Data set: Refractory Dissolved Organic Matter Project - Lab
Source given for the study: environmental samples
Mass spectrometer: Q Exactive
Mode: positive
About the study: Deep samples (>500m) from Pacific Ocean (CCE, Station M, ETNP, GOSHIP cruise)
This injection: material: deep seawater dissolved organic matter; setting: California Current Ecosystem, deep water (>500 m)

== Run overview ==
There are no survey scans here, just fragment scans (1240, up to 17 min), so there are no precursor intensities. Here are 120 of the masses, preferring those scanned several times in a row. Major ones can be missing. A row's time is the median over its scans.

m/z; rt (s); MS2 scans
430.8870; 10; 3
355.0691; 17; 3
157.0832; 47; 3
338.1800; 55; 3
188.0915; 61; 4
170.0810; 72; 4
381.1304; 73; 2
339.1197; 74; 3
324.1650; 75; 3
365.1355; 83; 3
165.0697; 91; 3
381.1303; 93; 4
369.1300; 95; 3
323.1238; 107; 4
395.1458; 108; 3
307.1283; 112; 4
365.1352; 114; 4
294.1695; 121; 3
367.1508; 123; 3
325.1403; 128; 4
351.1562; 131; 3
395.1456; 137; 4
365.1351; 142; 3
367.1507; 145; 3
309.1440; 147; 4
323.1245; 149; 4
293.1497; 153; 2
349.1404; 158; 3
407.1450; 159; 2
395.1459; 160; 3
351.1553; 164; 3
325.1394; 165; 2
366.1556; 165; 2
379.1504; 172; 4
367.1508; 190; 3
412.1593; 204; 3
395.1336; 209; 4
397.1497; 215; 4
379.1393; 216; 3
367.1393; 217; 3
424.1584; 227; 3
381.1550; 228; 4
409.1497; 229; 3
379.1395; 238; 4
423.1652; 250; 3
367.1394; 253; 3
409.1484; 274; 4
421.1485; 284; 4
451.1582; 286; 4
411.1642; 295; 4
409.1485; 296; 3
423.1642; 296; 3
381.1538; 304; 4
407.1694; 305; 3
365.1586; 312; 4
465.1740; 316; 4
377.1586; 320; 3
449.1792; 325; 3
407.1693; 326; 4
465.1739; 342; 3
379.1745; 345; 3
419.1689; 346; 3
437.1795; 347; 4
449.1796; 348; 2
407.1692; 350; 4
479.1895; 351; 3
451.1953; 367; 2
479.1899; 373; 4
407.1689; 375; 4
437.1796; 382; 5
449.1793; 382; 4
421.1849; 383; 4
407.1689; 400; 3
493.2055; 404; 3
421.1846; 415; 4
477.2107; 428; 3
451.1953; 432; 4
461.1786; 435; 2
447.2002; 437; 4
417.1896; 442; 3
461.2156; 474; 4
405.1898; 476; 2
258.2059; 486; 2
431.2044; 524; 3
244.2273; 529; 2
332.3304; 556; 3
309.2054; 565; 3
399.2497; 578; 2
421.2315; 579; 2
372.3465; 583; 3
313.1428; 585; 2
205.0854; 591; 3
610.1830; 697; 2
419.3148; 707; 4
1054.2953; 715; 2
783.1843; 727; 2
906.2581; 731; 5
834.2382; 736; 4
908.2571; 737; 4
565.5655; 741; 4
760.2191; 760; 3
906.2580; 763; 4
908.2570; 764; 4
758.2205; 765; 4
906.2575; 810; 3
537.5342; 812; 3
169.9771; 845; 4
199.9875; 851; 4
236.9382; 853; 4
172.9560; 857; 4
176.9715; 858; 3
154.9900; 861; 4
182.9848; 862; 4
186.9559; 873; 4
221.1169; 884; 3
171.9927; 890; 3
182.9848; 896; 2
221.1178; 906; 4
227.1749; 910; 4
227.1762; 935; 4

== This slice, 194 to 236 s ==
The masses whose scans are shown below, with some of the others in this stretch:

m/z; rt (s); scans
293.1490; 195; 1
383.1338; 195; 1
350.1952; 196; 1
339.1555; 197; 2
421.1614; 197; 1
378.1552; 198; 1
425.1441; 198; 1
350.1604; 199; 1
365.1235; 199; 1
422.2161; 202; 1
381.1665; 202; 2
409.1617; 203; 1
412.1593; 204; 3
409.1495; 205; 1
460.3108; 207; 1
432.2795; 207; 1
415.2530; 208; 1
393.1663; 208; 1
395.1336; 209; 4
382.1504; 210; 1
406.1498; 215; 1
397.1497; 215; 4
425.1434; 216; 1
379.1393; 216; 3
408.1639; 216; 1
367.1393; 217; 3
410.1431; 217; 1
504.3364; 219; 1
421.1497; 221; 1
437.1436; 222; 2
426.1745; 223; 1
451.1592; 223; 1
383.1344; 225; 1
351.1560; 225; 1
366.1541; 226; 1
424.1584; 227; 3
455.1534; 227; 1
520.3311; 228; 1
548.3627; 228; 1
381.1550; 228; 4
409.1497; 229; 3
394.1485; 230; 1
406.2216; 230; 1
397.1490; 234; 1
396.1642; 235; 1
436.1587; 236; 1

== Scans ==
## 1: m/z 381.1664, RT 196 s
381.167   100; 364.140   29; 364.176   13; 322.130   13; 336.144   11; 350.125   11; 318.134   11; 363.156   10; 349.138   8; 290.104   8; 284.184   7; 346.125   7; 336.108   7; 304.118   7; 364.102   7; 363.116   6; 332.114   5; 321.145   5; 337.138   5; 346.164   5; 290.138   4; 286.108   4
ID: Best ion formula, uncertain: C19H21N6O3+. A better scan would help confirm this.

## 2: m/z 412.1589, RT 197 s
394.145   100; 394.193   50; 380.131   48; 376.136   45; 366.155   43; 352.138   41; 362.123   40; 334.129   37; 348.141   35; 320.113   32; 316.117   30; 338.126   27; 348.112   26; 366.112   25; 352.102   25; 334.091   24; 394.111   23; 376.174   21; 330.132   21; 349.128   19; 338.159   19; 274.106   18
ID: Best ion formula, uncertain: C19H26NO9+. A better scan would help confirm this.

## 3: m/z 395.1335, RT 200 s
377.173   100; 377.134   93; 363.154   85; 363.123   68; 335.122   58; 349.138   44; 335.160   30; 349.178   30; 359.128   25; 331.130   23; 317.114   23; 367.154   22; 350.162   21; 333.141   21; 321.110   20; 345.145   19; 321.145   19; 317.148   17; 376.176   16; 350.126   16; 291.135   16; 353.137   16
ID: Best ion formula, uncertain: C19H23O9+. A better scan would help confirm this.

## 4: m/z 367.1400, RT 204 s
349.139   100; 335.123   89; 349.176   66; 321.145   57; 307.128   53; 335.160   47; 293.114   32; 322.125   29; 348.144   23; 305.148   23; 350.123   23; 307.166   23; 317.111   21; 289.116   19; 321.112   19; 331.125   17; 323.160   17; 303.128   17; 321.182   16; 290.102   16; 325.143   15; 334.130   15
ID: Reads as metal adduct ion. Confidence 0.51.

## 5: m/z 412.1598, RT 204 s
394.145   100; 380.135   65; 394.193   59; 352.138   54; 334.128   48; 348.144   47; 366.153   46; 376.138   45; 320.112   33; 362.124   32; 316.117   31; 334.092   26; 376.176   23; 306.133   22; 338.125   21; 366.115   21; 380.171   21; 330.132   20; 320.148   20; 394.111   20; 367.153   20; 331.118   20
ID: Best ion formula, uncertain: C19H26NO9+. A better scan would help confirm this.

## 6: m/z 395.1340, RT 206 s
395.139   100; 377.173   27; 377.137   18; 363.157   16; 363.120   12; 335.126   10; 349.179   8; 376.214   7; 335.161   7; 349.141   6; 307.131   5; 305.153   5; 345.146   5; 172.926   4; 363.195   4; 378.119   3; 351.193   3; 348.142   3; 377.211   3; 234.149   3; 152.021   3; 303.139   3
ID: Best ion formula, uncertain: C19H23O9+. A better scan would help confirm this.

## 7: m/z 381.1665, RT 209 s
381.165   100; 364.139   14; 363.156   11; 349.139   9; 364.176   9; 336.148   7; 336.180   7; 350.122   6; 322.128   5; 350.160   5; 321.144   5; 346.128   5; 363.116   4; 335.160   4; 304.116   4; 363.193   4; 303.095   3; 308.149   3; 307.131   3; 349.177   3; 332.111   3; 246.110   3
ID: Best ion formula, uncertain: C19H21N6O3+. Another ion of the same compound would help confirm this.

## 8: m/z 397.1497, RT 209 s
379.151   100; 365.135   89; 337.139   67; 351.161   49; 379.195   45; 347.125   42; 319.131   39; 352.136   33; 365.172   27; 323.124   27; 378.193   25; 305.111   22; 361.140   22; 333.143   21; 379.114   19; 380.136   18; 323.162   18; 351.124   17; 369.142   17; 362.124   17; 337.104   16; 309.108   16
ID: Reads as metal adduct ion. Confidence 0.71.

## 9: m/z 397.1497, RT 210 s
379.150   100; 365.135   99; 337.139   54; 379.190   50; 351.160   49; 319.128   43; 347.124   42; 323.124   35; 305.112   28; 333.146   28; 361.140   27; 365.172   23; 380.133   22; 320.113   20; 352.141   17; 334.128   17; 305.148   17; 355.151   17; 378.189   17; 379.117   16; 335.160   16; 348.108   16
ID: Reads as metal adduct ion. Confidence 0.71.

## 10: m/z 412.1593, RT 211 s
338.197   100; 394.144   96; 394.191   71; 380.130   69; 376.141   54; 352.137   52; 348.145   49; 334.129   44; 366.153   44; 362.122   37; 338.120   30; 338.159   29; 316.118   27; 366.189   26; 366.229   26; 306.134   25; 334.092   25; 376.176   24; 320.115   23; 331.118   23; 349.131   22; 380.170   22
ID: Best ion formula, uncertain: C19H26NO9+. A better scan would help confirm this.

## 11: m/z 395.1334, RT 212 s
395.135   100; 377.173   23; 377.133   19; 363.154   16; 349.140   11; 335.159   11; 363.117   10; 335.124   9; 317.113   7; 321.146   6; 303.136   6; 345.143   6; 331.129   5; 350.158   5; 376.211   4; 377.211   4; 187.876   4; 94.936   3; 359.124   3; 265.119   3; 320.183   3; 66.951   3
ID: Best ion formula, uncertain: C19H23O9+. A better scan would help confirm this.

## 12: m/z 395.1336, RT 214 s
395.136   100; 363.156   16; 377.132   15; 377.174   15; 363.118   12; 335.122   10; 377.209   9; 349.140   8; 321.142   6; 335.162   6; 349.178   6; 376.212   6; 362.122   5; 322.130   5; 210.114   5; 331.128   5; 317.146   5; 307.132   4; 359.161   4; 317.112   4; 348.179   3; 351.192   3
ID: Best ion formula, uncertain: C19H23O9+. A better scan would help confirm this.

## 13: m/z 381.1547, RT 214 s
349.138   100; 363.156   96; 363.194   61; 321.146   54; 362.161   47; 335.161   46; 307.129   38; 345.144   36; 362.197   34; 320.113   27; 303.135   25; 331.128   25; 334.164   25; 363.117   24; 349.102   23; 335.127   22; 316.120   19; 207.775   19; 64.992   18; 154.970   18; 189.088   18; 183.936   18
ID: Best ion formula, uncertain: C19H25O8+. A better scan would help confirm this.

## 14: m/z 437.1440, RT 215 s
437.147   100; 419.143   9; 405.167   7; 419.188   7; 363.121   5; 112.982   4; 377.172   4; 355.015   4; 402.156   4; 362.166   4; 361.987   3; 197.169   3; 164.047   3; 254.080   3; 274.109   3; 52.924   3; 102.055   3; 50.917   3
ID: Best ion formula, uncertain: C21H25O10+. A better scan would help confirm this.

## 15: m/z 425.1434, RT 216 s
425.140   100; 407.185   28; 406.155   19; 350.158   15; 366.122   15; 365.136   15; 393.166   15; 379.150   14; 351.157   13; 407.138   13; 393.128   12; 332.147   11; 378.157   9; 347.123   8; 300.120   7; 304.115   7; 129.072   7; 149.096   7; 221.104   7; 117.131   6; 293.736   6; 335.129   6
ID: Best ion formula, uncertain: C20H25O10+. Another ion of the same compound would help confirm this.

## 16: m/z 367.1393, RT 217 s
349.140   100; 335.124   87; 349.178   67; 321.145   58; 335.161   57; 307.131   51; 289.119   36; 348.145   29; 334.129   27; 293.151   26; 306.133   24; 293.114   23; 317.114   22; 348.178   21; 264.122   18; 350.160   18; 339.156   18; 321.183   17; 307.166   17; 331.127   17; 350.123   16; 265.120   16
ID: Reads as metal adduct ion. Confidence 0.51.

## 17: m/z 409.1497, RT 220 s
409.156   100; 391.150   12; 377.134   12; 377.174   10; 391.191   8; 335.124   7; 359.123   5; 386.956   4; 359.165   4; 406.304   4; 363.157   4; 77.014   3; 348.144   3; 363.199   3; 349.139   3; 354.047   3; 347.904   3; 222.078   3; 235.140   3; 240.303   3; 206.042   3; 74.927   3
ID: Best ion formula, uncertain: C20H25O9+. A better scan would help confirm this.

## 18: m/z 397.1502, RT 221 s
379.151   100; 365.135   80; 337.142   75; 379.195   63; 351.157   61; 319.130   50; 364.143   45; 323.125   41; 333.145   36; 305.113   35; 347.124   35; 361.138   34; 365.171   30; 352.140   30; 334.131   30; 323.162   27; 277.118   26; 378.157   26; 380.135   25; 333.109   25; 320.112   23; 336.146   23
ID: Reads as metal adduct ion. Confidence 0.71.

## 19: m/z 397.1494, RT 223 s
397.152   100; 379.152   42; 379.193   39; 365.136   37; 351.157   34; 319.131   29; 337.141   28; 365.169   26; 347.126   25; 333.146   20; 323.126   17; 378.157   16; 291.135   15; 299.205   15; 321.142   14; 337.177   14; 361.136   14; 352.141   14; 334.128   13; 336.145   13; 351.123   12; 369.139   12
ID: Reads as metal adduct ion. Confidence 0.71.

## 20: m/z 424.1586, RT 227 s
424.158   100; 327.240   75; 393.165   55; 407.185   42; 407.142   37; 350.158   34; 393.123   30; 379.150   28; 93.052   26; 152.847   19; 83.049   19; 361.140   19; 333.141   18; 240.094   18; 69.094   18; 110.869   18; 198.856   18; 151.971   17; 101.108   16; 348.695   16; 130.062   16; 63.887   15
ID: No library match. No formula scored well. Neutral losses: C2H2O3 to 350.158. Fragments with one fitting formula: 83.049 C5H7O+.

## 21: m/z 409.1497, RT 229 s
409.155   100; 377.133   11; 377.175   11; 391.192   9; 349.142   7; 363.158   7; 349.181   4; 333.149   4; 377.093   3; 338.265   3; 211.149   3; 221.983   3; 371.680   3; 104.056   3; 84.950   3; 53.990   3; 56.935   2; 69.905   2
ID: The ion is C20H25O9+. A better scan would help confirm this.

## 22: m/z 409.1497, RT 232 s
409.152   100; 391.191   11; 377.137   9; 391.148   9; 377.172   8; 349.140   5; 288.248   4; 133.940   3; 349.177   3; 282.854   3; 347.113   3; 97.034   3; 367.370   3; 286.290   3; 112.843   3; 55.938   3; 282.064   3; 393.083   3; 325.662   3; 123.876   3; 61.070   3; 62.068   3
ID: The ion is C20H25O9+. A better scan would help confirm this.

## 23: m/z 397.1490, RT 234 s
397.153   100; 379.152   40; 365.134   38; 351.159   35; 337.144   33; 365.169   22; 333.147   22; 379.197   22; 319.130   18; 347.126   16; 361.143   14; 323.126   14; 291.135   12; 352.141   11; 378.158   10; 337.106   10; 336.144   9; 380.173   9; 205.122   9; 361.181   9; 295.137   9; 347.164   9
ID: Reads as metal adduct ion. Confidence 0.71.

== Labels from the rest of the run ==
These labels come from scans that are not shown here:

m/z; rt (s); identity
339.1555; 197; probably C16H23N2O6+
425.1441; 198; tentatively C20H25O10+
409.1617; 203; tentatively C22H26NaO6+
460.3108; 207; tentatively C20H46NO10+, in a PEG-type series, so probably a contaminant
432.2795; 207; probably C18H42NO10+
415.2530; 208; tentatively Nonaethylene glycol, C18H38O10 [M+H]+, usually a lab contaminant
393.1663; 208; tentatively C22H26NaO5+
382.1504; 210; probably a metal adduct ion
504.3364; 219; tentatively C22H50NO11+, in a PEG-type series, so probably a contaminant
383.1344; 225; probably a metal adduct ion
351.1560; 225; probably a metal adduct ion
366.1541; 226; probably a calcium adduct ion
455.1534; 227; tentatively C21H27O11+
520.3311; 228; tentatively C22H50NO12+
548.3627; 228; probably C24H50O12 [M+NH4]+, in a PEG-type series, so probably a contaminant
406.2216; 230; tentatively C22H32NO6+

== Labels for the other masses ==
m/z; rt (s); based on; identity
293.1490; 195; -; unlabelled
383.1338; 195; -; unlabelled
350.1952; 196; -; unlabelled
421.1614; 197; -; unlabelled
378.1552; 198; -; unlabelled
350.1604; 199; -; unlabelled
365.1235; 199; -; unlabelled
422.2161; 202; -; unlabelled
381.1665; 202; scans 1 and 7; tentatively C19H21N6O3+
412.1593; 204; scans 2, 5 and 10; tentatively C19H26NO9+
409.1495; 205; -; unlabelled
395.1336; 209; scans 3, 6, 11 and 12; tentatively C19H23O9+
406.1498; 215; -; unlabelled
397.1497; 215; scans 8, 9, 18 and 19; probably a metal adduct ion
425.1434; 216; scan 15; tentatively C20H25O10+
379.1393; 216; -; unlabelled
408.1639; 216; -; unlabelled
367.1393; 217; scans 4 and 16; probably a metal adduct ion
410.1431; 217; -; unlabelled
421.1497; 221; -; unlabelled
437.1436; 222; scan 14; tentatively C21H25O10+
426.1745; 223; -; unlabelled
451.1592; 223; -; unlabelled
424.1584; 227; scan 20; unlabelled
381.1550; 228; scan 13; tentatively C19H25O8+
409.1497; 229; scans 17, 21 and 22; tentatively C20H25O9+
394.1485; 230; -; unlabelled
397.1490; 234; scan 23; probably a metal adduct ion
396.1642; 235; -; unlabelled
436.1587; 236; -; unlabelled